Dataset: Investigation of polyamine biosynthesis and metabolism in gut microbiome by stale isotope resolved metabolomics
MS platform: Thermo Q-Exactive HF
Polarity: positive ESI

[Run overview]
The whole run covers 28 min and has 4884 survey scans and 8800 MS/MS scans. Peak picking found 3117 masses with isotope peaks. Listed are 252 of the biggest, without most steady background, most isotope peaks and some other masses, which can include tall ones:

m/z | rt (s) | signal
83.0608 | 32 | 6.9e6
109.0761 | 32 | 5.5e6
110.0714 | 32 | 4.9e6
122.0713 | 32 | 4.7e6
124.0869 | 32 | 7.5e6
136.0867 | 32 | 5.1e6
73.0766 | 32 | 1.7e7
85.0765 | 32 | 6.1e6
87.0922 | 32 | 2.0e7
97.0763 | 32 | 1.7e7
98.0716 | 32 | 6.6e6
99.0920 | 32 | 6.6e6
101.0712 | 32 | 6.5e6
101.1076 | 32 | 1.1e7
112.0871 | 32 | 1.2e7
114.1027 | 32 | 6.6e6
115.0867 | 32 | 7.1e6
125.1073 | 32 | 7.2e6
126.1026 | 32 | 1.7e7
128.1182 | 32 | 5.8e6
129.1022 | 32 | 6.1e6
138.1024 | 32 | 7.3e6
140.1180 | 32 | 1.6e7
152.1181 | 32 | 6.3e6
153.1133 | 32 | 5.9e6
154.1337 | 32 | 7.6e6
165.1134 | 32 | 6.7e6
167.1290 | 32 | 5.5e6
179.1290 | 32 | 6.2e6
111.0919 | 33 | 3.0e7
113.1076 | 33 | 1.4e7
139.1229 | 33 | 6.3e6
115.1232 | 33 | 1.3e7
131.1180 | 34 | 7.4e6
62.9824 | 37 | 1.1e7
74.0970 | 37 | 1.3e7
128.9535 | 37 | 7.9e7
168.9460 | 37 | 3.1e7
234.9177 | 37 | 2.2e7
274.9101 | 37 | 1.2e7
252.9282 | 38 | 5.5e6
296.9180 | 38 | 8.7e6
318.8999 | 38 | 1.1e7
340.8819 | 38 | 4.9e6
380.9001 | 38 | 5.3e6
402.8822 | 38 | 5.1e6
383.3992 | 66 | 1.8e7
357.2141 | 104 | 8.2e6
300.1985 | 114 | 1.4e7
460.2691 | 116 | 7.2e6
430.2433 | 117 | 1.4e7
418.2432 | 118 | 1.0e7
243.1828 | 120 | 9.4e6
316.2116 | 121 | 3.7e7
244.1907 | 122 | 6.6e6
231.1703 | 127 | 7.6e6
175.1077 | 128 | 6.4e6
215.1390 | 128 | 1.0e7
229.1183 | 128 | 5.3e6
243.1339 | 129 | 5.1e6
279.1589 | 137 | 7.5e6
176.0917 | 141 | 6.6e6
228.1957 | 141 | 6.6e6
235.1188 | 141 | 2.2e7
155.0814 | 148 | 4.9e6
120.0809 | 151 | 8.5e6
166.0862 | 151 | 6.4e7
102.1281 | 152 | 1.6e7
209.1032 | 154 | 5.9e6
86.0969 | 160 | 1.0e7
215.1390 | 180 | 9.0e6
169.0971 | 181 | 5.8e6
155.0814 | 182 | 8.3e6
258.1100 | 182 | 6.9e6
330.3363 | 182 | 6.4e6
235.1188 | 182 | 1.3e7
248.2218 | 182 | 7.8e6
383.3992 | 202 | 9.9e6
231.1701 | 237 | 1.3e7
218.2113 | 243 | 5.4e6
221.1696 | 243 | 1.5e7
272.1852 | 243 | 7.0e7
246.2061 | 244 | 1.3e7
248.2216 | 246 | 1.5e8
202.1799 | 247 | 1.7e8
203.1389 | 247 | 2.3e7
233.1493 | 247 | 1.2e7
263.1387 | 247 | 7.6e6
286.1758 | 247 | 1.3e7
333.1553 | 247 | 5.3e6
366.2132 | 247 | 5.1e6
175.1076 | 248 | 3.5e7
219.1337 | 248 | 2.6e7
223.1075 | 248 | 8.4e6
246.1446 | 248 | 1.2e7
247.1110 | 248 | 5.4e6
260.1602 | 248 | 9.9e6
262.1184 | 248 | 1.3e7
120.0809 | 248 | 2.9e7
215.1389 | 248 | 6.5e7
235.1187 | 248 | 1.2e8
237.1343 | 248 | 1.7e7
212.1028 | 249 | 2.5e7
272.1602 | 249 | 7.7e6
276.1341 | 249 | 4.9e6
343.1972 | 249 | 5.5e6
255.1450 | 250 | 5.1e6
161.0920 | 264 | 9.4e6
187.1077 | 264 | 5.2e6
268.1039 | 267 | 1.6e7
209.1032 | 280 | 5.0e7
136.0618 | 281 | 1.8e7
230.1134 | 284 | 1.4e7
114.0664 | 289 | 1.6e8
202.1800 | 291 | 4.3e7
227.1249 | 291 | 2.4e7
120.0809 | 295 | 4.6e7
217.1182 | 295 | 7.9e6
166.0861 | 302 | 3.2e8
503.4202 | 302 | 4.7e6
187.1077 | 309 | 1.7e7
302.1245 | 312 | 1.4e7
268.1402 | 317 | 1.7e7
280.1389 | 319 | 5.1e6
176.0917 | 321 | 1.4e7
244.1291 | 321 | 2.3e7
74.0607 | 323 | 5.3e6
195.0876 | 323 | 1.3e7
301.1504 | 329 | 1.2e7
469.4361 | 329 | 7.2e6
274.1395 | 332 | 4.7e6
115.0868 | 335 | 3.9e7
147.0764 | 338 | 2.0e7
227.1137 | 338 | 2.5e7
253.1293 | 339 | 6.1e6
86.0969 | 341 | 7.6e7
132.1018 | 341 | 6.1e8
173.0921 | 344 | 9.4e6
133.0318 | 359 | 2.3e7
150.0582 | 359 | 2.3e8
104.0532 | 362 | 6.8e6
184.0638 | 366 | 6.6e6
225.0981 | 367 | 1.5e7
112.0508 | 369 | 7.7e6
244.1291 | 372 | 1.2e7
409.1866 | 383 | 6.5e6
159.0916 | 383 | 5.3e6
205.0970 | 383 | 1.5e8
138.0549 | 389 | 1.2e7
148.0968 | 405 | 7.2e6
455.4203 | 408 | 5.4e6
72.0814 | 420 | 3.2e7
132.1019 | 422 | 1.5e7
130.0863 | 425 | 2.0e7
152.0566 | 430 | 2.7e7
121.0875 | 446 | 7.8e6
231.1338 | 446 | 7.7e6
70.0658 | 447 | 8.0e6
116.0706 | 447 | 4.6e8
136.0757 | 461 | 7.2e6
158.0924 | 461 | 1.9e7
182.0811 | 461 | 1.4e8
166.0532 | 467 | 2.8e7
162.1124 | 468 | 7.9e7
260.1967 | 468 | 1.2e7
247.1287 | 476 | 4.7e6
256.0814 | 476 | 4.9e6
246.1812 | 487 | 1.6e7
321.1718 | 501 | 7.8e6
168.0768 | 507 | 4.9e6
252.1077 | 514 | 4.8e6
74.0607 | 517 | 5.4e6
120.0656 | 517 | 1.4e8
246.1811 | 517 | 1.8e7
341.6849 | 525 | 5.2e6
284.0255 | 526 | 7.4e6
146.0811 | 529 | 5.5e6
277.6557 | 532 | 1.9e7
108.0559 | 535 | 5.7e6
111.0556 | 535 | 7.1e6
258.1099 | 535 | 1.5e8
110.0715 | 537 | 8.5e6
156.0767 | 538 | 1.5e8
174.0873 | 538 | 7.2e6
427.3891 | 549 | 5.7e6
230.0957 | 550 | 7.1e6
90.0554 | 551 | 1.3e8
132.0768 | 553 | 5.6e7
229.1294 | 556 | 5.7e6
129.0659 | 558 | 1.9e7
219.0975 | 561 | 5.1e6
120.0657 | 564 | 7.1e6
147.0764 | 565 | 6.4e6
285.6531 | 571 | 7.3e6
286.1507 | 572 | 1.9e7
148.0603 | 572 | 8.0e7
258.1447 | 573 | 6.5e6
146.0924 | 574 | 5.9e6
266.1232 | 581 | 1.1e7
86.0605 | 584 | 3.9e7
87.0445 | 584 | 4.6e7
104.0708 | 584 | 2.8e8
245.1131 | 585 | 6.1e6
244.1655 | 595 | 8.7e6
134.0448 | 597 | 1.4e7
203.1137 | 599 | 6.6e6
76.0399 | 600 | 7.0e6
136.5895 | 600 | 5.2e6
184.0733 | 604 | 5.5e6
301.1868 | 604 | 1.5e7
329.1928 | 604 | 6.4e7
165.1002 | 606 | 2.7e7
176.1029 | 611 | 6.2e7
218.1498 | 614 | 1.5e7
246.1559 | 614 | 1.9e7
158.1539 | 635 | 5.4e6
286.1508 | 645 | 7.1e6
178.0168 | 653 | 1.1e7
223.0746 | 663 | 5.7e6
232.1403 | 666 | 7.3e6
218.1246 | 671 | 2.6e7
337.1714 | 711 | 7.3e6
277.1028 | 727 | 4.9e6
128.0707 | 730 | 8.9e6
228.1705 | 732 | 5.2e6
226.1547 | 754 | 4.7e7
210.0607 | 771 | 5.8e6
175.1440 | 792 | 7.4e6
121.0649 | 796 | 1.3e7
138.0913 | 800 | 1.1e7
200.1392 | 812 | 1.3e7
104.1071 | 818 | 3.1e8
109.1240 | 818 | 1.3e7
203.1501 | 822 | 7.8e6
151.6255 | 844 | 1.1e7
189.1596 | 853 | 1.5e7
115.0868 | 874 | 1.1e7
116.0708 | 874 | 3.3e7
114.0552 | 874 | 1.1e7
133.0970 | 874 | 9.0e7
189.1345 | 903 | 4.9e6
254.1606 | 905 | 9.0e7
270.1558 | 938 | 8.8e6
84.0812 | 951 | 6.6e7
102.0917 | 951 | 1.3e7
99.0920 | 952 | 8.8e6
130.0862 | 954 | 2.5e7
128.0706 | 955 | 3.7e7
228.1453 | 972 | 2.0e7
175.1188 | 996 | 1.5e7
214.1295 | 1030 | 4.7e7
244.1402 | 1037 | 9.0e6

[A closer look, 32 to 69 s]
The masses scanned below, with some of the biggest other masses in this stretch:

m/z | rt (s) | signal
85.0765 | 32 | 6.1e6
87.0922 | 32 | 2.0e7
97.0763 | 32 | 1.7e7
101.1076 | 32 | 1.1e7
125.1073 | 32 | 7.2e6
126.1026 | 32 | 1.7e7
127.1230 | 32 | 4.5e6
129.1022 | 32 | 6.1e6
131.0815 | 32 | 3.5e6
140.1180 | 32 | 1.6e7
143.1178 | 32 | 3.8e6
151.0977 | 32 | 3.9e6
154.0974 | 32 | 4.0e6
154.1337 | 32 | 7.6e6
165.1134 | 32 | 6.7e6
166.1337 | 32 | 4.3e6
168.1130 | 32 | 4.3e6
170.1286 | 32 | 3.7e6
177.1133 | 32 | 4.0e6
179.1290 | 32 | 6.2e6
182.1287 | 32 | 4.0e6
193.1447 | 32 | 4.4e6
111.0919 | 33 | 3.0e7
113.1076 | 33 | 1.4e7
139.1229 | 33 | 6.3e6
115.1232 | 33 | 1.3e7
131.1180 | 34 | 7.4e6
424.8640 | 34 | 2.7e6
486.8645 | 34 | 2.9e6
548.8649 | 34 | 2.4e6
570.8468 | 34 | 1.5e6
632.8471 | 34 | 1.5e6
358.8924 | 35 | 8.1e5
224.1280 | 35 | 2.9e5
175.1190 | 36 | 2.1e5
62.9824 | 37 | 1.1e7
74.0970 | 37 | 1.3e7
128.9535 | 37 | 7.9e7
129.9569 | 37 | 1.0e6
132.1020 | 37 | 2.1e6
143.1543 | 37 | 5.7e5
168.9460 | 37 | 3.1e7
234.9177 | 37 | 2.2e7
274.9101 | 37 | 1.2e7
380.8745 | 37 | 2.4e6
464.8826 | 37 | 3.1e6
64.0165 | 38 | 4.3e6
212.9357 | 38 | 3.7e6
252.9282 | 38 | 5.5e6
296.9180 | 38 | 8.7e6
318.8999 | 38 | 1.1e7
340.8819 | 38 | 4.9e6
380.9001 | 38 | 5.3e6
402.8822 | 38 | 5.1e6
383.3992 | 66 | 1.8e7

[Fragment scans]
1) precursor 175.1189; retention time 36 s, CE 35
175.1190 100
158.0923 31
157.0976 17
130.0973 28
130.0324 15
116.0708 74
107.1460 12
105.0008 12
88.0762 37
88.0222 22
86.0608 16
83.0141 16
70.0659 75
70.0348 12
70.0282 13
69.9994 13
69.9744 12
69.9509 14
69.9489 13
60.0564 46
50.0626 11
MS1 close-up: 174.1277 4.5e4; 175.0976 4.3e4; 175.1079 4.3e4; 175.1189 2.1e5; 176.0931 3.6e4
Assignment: Tentatively Arginine, NC(N)=NCCCC(N)C(=O)O (C6H14N4O2, [M+H]+). Confidence 0.65. Class: Carboxylic acids and derivatives.
Structure candidates for C6H14N4O2 [M+H]+, most likely first: Arginine, NC(N)=NCCCC(N)C(=O)O (0.65) | something else (0.35)
Annotated peaks: 70.0282: C3H4NO+ loss of C3H11N3O | 70.0659: C4H8N+ loss of C2H7N3O2 | 86.0608: C4H8NO+ loss of C2H7N3O | 88.0762: C4H10NO+ loss of C2H5N3O | 116.0708: C5H10NO2+ loss of CH5N3 | 130.0973: C5H12N3O+ loss of CH3NO | 158.0923: C6H12N3O2+ loss of NH3 | 175.1190: C6H15N4O2+ (precursor)

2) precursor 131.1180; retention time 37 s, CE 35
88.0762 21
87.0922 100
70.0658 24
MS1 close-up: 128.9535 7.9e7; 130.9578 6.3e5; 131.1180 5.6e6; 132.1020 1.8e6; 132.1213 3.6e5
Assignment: Composition C6H15N2O+; not identified further. Confidence 1.00.
Annotated peaks: 70.0658: C4H8N+ loss of C2H7NO | 87.0922: C4H11N2+ loss of C2H4O | 88.0762: C4H10NO+ loss of C2H5N

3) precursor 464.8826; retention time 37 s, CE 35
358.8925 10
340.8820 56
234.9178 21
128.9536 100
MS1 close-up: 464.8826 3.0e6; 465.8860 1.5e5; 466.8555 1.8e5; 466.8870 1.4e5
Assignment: Likely inorganic or metal-containing ion. Confidence 0.80.

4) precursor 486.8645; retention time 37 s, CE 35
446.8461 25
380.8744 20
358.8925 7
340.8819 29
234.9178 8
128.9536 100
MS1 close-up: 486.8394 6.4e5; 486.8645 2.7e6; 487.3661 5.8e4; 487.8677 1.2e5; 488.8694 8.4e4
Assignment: Likely inorganic or metal-containing ion. Confidence 0.80.

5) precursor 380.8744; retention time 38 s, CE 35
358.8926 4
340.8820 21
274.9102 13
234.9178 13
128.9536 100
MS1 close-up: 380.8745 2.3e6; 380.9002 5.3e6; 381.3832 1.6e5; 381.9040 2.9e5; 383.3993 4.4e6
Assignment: Likely inorganic or metal-containing ion. Confidence 0.80. The spectrum may be mixed.

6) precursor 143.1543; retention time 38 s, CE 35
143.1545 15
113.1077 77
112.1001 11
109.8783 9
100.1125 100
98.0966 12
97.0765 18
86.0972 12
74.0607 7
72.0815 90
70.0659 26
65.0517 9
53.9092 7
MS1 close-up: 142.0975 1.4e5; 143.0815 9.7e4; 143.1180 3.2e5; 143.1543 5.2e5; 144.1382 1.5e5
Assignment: Composition C8H19N2+; not identified further. Confidence 0.99.
Annotated peaks: 70.0659: C4H8N+ loss of C4H11N | 72.0815: C4H10N+ loss of C4H9N | 86.0972: C5H12N+ loss of C3H7N | 98.0966: C6H12N+ loss of C2H7N | 100.1125: C6H14N+ loss of C2H5N | 113.1077: C6H13N2+ loss of C2H6 | 143.1545: C8H19N2+ (precursor)

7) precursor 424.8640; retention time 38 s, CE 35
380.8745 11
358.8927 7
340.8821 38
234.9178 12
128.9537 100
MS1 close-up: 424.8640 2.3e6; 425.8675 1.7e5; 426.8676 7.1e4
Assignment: Likely inorganic or metal-containing ion. Confidence 0.80.

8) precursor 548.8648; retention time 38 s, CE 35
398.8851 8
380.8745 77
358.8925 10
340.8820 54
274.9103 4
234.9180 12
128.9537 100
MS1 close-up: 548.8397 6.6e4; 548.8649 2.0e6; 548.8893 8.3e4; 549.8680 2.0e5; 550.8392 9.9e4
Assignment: Likely inorganic or metal-containing ion. Confidence 0.80.

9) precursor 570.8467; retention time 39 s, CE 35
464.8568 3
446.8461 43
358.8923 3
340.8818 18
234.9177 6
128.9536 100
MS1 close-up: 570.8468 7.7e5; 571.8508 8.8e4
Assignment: Likely inorganic or metal-containing ion. Confidence 0.80.

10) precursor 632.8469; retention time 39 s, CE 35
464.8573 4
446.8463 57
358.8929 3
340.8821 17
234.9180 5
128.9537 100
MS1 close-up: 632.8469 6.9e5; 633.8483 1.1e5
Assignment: Likely inorganic or metal-containing ion. Confidence 0.80.

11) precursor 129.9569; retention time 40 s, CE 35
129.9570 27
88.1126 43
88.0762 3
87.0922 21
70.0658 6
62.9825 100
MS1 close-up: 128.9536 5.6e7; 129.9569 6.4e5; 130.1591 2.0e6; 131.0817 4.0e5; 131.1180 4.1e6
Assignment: Unknown. The spectrum may be mixed.

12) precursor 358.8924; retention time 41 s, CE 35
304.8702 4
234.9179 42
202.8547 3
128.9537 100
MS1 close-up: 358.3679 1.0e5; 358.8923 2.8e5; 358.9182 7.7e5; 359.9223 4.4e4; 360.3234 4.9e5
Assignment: Likely inorganic or metal-containing ion. Confidence 0.80. The spectrum may be mixed.

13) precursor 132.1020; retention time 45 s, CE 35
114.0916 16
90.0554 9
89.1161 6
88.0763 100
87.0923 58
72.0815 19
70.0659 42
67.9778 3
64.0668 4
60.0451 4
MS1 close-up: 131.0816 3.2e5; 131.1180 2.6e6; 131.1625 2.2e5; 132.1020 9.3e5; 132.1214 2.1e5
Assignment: Ion C6H14NO2+, likely [M+H]+ of C6H13NO2; structure open. Confidence 0.83.
Structure candidates for C6H13NO2 [M+H]+, most likely first: 4-(2-Hydroxyethyl)morpholine, OCCN1CCOCC1 (0.17) | something else (0.83)
Annotated peaks: 60.0451: C2H6NO+ loss of C4H8O | 70.0659: C4H8N+ loss of C2H6O2 | 72.0815: C4H10N+ loss of C2H4O2 | 88.0763: C4H10NO+ loss of C2H4O | 90.0554: C3H8NO2+ loss of C3H6 | 114.0916: C6H12NO+ loss of H2O

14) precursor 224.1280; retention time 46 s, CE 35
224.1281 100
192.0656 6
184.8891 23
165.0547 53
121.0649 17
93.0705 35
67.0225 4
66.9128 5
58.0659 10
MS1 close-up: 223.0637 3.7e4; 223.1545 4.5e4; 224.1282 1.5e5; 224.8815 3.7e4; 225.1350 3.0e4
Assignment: Composition C12H18NO3+; not identified further. Confidence 1.00.
Annotated peaks: 58.0659: C3H8N+ loss of C9H10O3 | 93.0705: C7H9+ loss of C5H9NO3 | 121.0649: C8H9O+ loss of C4H9NO2 | 165.0547: C9H9O3+ loss of C3H9N | 224.1281: C12H18NO3+ (precursor)

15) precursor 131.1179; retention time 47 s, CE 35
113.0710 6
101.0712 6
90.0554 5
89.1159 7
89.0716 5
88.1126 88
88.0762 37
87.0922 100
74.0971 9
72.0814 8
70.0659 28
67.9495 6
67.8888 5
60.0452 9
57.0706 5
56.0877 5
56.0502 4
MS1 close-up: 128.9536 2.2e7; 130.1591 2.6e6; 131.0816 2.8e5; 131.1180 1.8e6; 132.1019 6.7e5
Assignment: Ion C6H15N2O+, likely [M+H]+ of C6H14N2O; structure open. Confidence 0.85.
Annotated peaks: 56.0502: C3H6N+ loss of C3H9NO | 57.0706: C4H9+ loss of C2H6N2O | 60.0452: C2H6NO+ loss of C4H9N | 70.0659: C4H8N+ loss of C2H7NO | 72.0814: C4H10N+ loss of C2H5NO | 74.0971: C4H12N+ loss of C2H3NO | 87.0922: C4H11N2+ loss of C2H4O | 88.0762: C4H10NO+ loss of C2H5N | 88.1126: C5H14N+ loss of HNCO | 89.0716: C3H9N2O+ loss of C3H6 | 101.0712: C4H9N2O+ loss of C2H6

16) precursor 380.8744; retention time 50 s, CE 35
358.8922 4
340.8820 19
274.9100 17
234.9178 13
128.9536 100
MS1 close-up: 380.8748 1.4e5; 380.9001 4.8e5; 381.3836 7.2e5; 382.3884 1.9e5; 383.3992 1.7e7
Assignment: Likely inorganic or metal-containing ion. Confidence 0.80. The spectrum may be mixed.

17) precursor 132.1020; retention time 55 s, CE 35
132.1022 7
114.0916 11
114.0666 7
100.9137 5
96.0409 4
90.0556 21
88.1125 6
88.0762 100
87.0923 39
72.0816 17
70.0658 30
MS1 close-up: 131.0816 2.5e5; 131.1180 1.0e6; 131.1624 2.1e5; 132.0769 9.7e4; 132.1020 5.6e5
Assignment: Ion C6H14NO2+, likely [M+H]+ of C6H13NO2; structure open. Confidence 0.82.
Structure candidates for C6H13NO2 [M+H]+, most likely first: 4-(2-Hydroxyethyl)morpholine, OCCN1CCOCC1 (0.17) | something else (0.83)
Annotated peaks: 70.0658: C4H8N+ loss of C2H6O2 | 72.0816: C4H10N+ loss of C2H4O2 | 88.0762: C4H10NO+ loss of C2H4O | 88.1125: C5H14N+ loss of CO2 | 90.0556: C3H8NO2+ loss of C3H6 | 114.0916: C6H12NO+ loss of H2O | 132.1022: C6H14NO2+ (precursor)

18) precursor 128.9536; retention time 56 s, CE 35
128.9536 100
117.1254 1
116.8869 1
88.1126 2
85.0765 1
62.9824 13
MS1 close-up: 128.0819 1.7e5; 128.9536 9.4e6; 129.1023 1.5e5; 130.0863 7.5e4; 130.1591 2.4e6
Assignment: Unassigned.

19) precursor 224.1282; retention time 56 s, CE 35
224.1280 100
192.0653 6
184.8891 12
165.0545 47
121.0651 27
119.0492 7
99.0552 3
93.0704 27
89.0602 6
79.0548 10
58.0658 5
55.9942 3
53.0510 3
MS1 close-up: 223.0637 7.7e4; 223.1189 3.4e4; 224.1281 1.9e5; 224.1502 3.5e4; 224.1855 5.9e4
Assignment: Composition C12H18NO3+; not identified further. Confidence 1.00.
Annotated peaks: 58.0658: C3H8N+ loss of C9H10O3 | 79.0548: C6H7+ loss of C6H11NO3 | 93.0704: C7H9+ loss of C5H9NO3 | 119.0492: C8H7O+ loss of C4H11NO2 | 121.0651: C8H9O+ loss of C4H9NO2 | 165.0545: C9H9O3+ loss of C3H9N | 224.1280: C12H18NO3+ (precursor)

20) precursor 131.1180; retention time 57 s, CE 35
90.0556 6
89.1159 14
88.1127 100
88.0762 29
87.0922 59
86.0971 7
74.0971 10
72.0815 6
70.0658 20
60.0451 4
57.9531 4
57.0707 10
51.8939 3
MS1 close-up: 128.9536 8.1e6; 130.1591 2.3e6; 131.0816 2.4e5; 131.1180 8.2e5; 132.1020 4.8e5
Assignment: Ion C6H15N2O+, likely [M+H]+ of C6H14N2O; structure open. Confidence 0.86.
Annotated peaks: 57.0707: C4H9+ loss of C2H6N2O | 60.0451: C2H6NO+ loss of C4H9N | 70.0658: C4H8N+ loss of C2H7NO | 72.0815: C4H10N+ loss of C2H5NO | 74.0971: C4H12N+ loss of C2H3NO | 86.0971: C5H12N+ loss of CH3NO | 87.0922: C4H11N2+ loss of C2H4O | 88.0762: C4H10NO+ loss of C2H5N | 88.1127: C5H14N+ loss of HNCO

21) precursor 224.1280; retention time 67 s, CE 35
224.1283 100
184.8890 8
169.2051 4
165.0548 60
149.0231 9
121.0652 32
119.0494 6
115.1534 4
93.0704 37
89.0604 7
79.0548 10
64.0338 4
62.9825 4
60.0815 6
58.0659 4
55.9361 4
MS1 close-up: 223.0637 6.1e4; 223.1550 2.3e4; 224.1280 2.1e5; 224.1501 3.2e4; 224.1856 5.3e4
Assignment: Composition C12H18NO3+; not identified further. Confidence 1.00.
Annotated peaks: 58.0659: C3H8N+ loss of C9H10O3 | 60.0815: C3H10N+ loss of C9H8O3 | 79.0548: C6H7+ loss of C6H11NO3 | 93.0704: C7H9+ loss of C5H9NO3 | 119.0494: C8H7O+ loss of C4H11NO2 | 121.0652: C8H9O+ loss of C4H9NO2 | 165.0548: C9H9O3+ loss of C3H9N | 224.1283: C12H18NO3+ (precursor)

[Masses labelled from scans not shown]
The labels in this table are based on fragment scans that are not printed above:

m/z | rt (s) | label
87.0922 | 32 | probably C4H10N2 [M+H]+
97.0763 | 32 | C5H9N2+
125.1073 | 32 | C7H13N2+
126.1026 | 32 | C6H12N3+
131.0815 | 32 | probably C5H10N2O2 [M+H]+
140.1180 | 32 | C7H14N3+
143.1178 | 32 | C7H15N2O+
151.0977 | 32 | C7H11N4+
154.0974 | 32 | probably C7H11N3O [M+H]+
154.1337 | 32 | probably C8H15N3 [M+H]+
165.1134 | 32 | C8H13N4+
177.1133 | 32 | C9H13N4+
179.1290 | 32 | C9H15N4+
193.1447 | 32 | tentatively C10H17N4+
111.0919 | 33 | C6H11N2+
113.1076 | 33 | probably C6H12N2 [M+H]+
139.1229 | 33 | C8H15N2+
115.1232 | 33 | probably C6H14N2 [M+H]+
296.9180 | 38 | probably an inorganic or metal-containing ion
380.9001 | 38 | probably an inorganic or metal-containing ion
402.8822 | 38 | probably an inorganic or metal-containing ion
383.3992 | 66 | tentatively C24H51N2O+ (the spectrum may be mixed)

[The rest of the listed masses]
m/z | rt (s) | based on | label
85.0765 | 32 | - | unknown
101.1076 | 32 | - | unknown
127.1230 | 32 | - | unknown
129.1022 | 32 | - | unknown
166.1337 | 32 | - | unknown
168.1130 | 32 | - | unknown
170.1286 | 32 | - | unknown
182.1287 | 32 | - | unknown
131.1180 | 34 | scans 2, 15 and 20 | probably C6H14N2O [M+H]+
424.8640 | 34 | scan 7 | probably an inorganic or metal-containing ion
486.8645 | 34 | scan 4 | probably an inorganic or metal-containing ion
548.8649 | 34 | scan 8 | probably an inorganic or metal-containing ion
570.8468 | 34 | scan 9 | probably an inorganic or metal-containing ion
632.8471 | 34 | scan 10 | probably an inorganic or metal-containing ion
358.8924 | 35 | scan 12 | probably an inorganic or metal-containing ion
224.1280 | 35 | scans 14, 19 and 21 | C12H18NO3+
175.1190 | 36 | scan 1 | tentatively Arginine, C6H14N4O2 [M+H]+
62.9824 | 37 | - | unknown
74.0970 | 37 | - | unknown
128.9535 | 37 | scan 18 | unknown
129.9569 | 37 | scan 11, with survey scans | probably an isotope peak of 128.9535
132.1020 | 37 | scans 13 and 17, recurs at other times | probably C6H13NO2 [M+H]+ (perhaps background, or a peak's tail)
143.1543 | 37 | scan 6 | C8H19N2+
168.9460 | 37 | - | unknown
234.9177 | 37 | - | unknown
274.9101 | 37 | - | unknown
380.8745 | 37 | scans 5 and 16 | probably an inorganic or metal-containing ion
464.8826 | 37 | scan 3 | probably an inorganic or metal-containing ion
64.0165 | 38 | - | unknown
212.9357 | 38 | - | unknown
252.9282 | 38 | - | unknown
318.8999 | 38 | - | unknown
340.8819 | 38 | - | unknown